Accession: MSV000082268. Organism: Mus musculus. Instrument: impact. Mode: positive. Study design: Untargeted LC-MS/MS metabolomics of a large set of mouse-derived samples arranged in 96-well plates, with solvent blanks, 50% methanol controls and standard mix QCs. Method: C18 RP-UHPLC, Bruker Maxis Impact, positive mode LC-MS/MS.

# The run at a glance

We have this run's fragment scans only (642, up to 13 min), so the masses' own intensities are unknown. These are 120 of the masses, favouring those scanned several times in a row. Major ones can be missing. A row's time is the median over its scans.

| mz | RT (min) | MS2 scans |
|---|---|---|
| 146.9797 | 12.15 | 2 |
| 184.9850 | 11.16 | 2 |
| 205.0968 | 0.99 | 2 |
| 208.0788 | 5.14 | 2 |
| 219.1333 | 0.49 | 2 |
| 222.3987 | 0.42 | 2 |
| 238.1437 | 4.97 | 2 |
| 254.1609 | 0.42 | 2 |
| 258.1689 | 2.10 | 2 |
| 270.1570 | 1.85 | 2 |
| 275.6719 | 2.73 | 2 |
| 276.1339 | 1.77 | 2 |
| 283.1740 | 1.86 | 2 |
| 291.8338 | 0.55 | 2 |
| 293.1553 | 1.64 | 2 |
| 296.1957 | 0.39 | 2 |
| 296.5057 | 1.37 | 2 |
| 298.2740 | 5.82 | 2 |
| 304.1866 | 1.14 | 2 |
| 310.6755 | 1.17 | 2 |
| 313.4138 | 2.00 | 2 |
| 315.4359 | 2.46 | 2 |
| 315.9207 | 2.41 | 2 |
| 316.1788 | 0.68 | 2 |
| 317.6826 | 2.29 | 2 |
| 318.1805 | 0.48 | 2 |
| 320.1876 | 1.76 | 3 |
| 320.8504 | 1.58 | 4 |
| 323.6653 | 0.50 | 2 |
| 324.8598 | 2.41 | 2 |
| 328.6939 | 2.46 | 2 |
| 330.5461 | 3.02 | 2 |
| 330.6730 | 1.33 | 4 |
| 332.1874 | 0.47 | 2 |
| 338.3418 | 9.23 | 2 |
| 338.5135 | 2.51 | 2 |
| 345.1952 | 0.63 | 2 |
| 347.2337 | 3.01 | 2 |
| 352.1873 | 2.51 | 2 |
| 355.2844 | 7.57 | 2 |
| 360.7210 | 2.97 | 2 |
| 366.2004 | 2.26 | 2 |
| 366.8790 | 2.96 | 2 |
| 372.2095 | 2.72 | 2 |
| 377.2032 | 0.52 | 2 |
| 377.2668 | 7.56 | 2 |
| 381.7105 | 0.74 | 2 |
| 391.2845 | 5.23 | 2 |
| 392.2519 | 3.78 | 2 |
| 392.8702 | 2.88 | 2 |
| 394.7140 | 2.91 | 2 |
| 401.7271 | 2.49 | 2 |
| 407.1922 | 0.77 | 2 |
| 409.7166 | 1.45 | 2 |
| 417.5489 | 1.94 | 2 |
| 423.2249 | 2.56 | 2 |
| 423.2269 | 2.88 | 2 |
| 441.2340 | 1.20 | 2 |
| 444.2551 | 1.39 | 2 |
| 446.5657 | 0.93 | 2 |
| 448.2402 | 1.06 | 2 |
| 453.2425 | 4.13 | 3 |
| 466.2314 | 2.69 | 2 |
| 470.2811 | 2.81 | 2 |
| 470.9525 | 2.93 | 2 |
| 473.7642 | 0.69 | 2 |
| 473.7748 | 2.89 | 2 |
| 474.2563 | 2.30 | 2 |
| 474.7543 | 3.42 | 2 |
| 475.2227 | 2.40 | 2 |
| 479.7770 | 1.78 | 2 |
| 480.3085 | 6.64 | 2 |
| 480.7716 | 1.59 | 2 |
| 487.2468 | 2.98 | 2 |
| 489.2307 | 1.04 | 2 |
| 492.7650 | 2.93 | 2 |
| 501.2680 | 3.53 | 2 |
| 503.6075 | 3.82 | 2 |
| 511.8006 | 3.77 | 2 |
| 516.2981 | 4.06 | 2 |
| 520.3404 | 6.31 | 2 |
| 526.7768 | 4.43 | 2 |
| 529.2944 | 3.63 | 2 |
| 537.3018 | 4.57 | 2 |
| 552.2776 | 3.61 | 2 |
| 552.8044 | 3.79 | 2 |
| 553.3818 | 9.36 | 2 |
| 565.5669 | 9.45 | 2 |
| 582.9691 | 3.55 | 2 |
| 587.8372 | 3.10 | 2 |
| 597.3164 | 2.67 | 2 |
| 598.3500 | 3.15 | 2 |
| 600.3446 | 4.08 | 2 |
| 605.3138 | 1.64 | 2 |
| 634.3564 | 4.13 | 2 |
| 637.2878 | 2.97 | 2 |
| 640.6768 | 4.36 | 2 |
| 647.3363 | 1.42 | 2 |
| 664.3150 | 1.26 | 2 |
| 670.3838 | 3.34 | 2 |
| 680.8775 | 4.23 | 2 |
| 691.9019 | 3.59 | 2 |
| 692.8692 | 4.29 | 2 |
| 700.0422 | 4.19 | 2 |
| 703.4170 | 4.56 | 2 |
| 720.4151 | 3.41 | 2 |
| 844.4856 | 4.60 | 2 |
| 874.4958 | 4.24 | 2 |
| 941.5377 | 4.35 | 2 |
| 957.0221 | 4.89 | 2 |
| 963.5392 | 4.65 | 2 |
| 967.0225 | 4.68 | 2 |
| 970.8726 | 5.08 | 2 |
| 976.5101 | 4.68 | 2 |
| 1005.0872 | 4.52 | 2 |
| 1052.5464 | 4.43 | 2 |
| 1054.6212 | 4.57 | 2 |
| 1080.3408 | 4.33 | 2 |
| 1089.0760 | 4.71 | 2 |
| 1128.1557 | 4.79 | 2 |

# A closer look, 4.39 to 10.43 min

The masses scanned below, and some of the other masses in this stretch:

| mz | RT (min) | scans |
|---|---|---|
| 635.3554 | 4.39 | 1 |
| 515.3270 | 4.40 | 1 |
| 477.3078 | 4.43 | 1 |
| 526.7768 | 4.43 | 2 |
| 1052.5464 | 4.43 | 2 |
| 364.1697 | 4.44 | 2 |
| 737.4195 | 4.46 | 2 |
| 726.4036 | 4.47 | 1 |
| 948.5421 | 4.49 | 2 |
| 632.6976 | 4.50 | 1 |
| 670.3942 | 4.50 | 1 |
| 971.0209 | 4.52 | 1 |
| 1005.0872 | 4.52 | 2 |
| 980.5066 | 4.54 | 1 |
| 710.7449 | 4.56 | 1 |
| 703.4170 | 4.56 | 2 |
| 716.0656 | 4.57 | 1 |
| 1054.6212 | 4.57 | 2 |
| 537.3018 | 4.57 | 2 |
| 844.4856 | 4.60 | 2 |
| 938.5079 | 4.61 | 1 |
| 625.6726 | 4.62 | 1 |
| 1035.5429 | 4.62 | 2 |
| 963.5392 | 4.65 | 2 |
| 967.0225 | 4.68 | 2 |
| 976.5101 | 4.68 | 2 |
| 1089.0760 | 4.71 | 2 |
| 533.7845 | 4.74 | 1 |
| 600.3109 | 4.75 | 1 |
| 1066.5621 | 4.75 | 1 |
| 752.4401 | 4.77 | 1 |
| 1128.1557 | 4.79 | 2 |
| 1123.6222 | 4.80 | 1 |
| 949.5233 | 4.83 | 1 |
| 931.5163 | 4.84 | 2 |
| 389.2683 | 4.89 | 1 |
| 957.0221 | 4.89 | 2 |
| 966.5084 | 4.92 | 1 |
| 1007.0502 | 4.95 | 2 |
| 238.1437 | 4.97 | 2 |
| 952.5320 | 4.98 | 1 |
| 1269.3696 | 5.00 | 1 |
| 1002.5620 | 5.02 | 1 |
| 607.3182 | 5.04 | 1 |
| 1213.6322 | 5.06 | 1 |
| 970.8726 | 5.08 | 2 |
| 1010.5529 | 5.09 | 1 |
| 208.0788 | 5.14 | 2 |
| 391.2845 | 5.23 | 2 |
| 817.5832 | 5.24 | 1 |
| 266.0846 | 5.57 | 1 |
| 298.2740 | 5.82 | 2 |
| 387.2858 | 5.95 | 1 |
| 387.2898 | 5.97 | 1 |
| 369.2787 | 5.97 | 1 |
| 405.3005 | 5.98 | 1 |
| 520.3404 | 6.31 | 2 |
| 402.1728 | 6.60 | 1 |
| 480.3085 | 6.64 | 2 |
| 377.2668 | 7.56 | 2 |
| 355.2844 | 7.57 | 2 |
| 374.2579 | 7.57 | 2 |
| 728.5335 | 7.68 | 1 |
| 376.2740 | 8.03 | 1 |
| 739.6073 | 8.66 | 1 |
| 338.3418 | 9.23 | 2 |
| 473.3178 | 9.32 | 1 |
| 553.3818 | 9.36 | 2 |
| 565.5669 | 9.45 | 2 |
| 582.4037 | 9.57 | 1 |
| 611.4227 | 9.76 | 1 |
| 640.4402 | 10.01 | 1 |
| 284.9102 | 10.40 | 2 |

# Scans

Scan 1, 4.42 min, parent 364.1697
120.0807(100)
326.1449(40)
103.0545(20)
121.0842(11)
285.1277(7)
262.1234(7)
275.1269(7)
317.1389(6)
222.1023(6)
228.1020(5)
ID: Small ions: 103.0545 C8H7+.

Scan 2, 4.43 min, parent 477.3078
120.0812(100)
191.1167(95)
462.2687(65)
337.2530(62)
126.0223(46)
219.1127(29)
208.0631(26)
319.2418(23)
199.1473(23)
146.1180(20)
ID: Likely formula C25H40N4O5 ([M+H]+, ion C25H41N4O5+). Confidence 0.87. Class: Polypeptides. This scan alone may not settle the call.
Ranked candidates for C25H40N4O5 [M+H]+: COC(=O)C(CC(C)C)NC(=O)C(CC(C)C)NC(=O)C(Cc1ccccc1)NC(=O)C(C)N (in silico): 16% | not listed: 84%
Peaks: 146.1180 = C7H16NO2+ | 191.1167 = C11H15N2O+ | 199.1473 = C15H19+ | 208.0631 = C13H8N2O+• | 219.1127 = C12H15N2O2+

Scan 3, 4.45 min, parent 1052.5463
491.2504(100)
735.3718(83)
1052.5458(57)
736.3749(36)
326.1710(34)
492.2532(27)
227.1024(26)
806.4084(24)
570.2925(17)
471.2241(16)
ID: [M+H]+ of C55H73N9O12; a weak lead is CC(NC(=O)C(NC(=O)C(N)Cc1ccccc1)C(C)C)C(=O)N1CCCC1C(=O)NC(Cc1ccccc1)C(=O)N1CCCC1C(=O)NC(CCC(=O)O)C(=O)NC(C(=O)NC(Cc1ccccc1)C(=O)O)C(C)C or something close to it. Confidence 0.67. Class: Carboxylic acids and derivatives.

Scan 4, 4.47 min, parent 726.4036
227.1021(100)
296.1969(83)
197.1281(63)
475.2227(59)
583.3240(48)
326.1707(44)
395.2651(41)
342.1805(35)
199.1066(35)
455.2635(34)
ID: Not annotated.

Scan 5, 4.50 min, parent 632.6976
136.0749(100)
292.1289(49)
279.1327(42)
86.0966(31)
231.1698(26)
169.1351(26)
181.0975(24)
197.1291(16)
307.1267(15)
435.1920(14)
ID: Small ions: 86.0966 C5H12N+. Commonly read as 86.0966 (leucine or isoleucine immonium), though other structures fit.

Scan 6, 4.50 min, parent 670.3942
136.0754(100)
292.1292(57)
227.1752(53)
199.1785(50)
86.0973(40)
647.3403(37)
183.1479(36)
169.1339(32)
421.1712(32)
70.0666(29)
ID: Small ions: 169.1339 C9H17N2O+.

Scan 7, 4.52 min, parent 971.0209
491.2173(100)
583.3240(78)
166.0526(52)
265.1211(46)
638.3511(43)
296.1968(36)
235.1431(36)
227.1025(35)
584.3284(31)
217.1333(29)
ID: Not annotated.

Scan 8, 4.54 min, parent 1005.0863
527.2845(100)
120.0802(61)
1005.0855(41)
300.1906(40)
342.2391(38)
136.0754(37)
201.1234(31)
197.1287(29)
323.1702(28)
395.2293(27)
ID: No confident match or formula.

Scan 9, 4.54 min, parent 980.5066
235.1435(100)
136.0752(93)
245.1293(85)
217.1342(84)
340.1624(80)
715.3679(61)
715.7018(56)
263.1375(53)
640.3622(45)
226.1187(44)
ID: No annotation.

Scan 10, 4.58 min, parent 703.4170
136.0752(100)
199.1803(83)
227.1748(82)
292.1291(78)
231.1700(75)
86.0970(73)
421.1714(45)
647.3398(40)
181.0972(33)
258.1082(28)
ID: Small ions: 86.0970 C5H12N+. Commonly read as 86.0970 (leucine or isoleucine immonium), though other structures fit.

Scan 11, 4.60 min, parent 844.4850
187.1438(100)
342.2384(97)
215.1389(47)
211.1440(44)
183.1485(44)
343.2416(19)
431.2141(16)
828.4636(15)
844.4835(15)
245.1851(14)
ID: Not annotated.

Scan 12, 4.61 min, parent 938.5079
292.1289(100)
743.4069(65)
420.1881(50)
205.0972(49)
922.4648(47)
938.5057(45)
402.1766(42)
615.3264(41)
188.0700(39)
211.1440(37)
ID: No annotation.

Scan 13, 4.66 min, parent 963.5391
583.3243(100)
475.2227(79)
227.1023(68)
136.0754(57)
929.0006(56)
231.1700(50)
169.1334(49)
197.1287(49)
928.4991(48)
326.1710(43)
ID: Neutral losses: H2O + NH3 to 928.4991. Small ions: 169.1334 C9H17N2O+.

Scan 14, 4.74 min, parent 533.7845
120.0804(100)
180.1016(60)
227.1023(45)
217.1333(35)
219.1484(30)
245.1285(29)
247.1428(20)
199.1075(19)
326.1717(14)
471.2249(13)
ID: No annotation.

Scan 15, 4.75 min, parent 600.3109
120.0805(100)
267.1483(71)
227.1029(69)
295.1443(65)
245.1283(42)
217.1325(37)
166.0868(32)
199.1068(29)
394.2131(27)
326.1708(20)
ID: Small ions: 166.0868 C9H12NO2+.

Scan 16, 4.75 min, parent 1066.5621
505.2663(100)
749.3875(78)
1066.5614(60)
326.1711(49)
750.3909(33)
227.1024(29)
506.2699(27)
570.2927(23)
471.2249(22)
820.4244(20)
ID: Likely formula C56H75N9O12 ([M+H]+, ion C56H76N9O12+). Confidence 0.73. Class: Carboxylic acids and derivatives.
Ranked candidates for C56H75N9O12 [M+H]+: COC(=O)C(Cc1ccccc1)NC(=O)C(NC(=O)C(CCC(=O)O)NC(=O)C1CCCN1C(=O)C(Cc1ccccc1)NC(=O)C1CCCN1C(=O)C(C)NC(=O)C(NC(=O)C(N)Cc1ccccc1)C(C)C)C(C)C (in silico): 15% | not listed: 85%

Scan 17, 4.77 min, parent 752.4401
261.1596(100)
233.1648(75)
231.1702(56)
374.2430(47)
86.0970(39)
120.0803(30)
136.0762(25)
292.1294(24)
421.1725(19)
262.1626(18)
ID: Small ions: 136.0762 C8H10NO+, 86.0970 C5H12N+. Commonly read as 136.0762 (tyrosine immonium), 86.0970 (leucine or isoleucine immonium), though other structures fit.

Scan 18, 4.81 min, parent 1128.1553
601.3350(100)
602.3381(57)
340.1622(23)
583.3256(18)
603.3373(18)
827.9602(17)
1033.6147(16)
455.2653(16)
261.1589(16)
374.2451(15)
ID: Unassigned.

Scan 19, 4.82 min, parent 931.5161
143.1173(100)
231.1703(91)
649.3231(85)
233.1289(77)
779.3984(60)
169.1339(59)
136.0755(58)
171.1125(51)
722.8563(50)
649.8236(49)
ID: Small ions: 169.1339 C9H17N2O+, 136.0755 C8H10NO+. Commonly read as 136.0755 (tyrosine immonium), though other structures fit.

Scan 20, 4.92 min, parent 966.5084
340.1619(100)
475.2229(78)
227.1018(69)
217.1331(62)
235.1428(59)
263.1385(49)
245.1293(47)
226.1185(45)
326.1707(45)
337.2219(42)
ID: No confident match or formula.

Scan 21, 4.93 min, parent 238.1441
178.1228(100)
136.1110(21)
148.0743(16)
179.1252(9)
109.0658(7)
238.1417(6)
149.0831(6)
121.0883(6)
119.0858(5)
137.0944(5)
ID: Likely formula C13H19NO3 ([M+H]+, ion C13H20NO3+). Confidence 0.89.
Peaks: 119.0858 = C9H11+ loss of C4H9NO3 | 136.1110 = C9H14N+ loss of C4H6O3 | 178.1228 = C11H16NO+ loss of C2H4O2 | 238.1417 = precursor

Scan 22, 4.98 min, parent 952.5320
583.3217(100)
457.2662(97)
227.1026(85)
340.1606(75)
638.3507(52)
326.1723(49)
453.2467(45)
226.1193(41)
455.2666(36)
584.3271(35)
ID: No annotation.

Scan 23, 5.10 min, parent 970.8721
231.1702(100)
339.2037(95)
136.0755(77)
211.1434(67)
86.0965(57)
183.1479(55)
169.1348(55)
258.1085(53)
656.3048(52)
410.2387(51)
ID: Small ions: 86.0965 C5H12N+. Commonly read as 86.0965 (leucine or isoleucine immonium), though other structures fit.

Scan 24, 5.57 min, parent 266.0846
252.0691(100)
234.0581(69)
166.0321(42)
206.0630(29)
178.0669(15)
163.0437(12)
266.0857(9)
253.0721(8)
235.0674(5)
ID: Likely formula C13H15NO3S ([M+H]+, ion C13H16NO3S+). Confidence 0.81.
Peaks: 163.0437 = C9H9NS+• | 166.0321 = C8H8NOS+ loss of C5H8O2 | 206.0630 = C11H12NOS+ loss of C2H4O2 | 234.0581 = C12H12NO2S+ loss of CH4O | 252.0691 = C12H14NO3S+ loss of CH2 | 266.0857 = precursor

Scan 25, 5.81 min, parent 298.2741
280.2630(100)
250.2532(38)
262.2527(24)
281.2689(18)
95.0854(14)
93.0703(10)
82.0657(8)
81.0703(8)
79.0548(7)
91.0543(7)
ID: A weak lead: SPB 18:2;O2, C18H35NO2, [M+H]+. Confidence 0.59.
Peaks: 79.0548 = C6H7+ | 81.0703 = C6H9+ | 82.0657 = C5H8N+ | 91.0543 = C7H7+ | 93.0703 = C7H9+ | 95.0854 = C7H11+ | 250.2532 = C17H32N+ loss of CH4O2 | 262.2527 = C18H32N+ loss of 2 H2O | 280.2630 = C18H34NO+ loss of H2O

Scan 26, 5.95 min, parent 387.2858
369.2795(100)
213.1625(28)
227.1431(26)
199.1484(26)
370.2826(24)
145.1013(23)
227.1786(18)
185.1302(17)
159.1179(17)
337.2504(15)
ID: Small ions: 145.1013 C11H13+.

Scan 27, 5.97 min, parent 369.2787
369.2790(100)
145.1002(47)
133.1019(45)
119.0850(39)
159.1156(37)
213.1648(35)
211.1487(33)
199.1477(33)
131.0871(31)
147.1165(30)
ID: Likely formula C25H40O4 ([M+H-2H2O]+, ion C25H37O2+). Confidence 0.83. Class: Steroids and steroid derivatives.
Peaks: 119.0850 = C9H11+ | 145.1002 = C11H13+ | 147.1165 = C11H15+ | 159.1156 = C12H15+ | 199.1477 = C15H19+ loss of C10H18O2 | 211.1487 = C16H19+ loss of C9H18O2 | 369.2790 = precursor

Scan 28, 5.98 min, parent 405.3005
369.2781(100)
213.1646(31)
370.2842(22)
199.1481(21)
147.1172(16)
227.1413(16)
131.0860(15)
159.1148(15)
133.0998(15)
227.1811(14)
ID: Elutes with scan 27, and the two masses fit one molecule, C25H40O4, as [M+H-2H2O]+ there and [M+H]+ here. So this ion is probably C25H41O4+.
Ranked candidates for C25H40O4 [M+H]+: COC(=O)CCC(C)C1CCC2C3C(=O)CC4CC(O)CCC4(C)C3CCC12C: 21% | COC(=O)CCC(C)C1CCC2C3CC(=O)C4CC(O)CCC4(C)C3CCC12C: 8% | not listed: 71%
Peaks: 131.0860 = C10H11+ | 147.1172 = C11H15+ | 199.1481 = C15H19+ | 369.2781 = C25H37O2+ loss of 2 H2O

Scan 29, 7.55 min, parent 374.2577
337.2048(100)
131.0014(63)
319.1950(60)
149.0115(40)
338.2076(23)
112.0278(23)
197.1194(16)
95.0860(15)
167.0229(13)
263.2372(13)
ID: Small ions: 95.0860 C7H11+.

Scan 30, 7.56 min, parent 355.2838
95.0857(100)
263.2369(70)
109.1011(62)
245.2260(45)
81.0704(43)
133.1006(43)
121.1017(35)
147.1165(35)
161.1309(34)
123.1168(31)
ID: Likely formula C21H38O4 ([M+H]+, ion C21H39O4+). Confidence 0.95.
Peaks: 81.0704 = C6H9+ | 95.0857 = C7H11+ | 109.1011 = C8H13+ | 121.1017 = C9H13+ | 123.1168 = C9H15+ | 133.1006 = C10H13+ | 147.1165 = C11H15+ | 245.2260 = C18H29+ | 263.2369 = C18H31O+ loss of C3H8O3

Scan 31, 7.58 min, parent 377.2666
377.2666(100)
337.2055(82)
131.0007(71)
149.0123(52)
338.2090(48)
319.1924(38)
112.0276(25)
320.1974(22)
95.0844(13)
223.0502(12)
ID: Comes out with scan 30, and together they fit one molecule, C21H38O4, as [M+H]+ there and [M+Na]+ here. The ion is then C21H38NaO4+.

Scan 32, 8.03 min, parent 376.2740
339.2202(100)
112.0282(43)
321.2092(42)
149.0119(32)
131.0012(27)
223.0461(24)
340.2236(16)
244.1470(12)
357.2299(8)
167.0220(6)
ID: No confident match or formula.

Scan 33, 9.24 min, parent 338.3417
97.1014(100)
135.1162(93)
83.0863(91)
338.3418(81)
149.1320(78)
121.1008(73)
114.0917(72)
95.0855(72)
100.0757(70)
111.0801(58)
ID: Likely formula C22H43NO ([M+H]+, ion C22H44NO+). Confidence 0.96. Class: Fatty Acyls.
Peaks: 83.0863 = C6H11+ | 95.0855 = C7H11+ | 97.1014 = C7H13+ | 100.0757 = C5H10NO+ | 111.0801 = C7H11O+ | 114.0917 = C6H12NO+ | 121.1008 = C9H13+ | 135.1162 = C10H15+ | 149.1320 = C11H17+ | 338.3418 = precursor

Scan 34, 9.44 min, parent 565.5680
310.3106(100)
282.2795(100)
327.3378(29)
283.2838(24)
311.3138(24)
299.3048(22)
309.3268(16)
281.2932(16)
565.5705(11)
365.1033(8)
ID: Likely N-[2-(hexadecanoylamino)ethyl]octadecanamide, CCCCCCCCCCCCCCCCCC(=O)NCCNC(=O)CCCCCCCCCCCCCCC or a close isomer (C36H72N2O2, [M+H]+). Confidence 0.73. Class: Fatty Acyls.
Peaks: 281.2932 = C18H37N2+ | 282.2795 = C18H36NO+ | 299.3048 = C18H39N2O+ | 309.3268 = C20H41N2+ | 310.3106 = C20H40NO+ | 327.3378 = C20H43N2O+ | 565.5705 = precursor

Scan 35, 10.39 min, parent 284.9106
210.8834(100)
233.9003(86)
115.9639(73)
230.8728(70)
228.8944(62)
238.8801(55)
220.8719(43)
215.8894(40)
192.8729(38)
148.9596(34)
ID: Likely inorganic or metal-containing ion. Confidence 0.80.

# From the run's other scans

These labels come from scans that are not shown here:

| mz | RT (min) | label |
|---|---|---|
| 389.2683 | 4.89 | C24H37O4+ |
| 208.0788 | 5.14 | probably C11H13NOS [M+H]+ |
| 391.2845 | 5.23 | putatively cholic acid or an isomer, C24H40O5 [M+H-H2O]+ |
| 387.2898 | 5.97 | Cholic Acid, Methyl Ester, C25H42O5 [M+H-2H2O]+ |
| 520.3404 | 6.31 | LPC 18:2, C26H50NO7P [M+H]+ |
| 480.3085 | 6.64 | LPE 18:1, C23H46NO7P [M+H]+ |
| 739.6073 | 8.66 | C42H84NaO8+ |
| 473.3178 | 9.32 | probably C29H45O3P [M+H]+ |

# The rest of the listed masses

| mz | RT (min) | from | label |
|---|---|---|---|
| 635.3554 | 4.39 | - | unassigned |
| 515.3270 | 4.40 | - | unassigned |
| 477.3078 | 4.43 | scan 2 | probably C25H40N4O5 [M+H]+ |
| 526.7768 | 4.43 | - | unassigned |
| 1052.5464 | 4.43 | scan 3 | tentatively CC(NC(=O)C(NC(=O)C(N)Cc1ccccc1)C(C)C)C(=O)N1CCCC1C(=O)NC(Cc1ccccc1)C(=O)N1CCCC1C(=O)NC(CCC(=O)O)C(=O)NC(C(=O)NC(Cc1ccccc1)C(=O)O)C(C)C or an isomer, C55H73N9O12 [M+H]+ |
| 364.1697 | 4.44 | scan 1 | unassigned |
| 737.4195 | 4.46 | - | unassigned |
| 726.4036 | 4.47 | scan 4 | unassigned |
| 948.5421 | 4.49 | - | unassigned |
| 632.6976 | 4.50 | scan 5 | unassigned |
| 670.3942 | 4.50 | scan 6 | unassigned |
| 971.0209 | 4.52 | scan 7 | unassigned |
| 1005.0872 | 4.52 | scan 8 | unassigned |
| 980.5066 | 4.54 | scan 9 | unassigned |
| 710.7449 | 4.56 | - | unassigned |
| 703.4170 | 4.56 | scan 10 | unassigned |
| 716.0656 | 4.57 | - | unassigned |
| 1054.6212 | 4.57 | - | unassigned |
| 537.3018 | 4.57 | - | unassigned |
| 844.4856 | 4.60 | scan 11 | unassigned |
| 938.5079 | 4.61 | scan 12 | unassigned |
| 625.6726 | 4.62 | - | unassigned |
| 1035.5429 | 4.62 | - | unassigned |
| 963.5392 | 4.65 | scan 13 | unassigned |
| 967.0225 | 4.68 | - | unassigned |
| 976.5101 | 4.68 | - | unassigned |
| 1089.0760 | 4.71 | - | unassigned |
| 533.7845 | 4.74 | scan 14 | unassigned |
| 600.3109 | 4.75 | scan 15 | unassigned |
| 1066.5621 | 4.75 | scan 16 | probably C56H75N9O12 [M+H]+ |
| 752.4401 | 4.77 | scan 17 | unassigned |
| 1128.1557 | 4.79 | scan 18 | unassigned |
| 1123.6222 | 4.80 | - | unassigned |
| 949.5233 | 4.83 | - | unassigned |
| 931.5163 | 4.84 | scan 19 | unassigned |
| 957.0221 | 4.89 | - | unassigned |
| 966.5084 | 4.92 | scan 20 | unassigned |
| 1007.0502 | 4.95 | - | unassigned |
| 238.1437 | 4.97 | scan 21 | probably C13H19NO3 [M+H]+ |
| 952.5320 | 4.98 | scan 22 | unassigned |
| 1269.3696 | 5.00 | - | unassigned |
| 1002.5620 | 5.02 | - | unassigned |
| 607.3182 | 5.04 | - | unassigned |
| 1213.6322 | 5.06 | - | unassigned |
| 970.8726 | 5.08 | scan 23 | unassigned |
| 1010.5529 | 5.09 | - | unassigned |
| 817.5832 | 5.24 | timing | probably [2M+H]+ of the molecule that gives 391.2845 (putatively cholic acid or an isomer) |
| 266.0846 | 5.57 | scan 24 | probably C13H15NO3S [M+H]+ |
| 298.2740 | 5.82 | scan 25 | tentatively SPB 18:2;O2, C18H35NO2 [M+H]+ |
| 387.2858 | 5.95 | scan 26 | unassigned |
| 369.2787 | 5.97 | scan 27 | probably C25H40O4 [M+H-2H2O]+ |
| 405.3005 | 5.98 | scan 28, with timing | probably [M+H-H2O]+ of the molecule that gives 387.2898 (Cholic Acid, Methyl Ester) |
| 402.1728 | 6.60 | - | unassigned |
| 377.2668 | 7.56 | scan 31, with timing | probably [M+Na]+ of the molecule that gives 355.2844 (C21H38O4) |
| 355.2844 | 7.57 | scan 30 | probably C21H38O4 [M+H]+ |
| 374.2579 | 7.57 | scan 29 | unassigned |
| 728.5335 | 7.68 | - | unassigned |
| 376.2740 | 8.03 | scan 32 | unassigned |
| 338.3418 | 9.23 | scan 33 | probably C22H43NO [M+H]+ |
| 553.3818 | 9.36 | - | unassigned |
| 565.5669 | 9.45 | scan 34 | likely N-[2-(hexadecanoylamino)ethyl]octadecanamide or an isomer, C36H72N2O2 [M+H]+, usually a lab contaminant |
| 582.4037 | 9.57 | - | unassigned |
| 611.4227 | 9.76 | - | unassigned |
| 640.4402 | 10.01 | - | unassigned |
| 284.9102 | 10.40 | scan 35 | probably an inorganic or metal-containing ion |

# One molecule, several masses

- At 5.23 min, 2 masses probably come from one molecule, putatively cholic acid or an isomer (C24H40O5): 391.2845 [M+H-H2O]+ and 817.5832 [2M+H]+.
- At 5.97 min, 2 masses probably come from one molecule, Cholic Acid, Methyl Ester (C25H42O5): 387.2898 [M+H-2H2O]+ and 405.3005 [M+H-H2O]+.
- At 7.57 min, 2 masses probably come from one molecule, C21H38O4: 355.2844 [M+H]+ and 377.2668 [M+Na]+.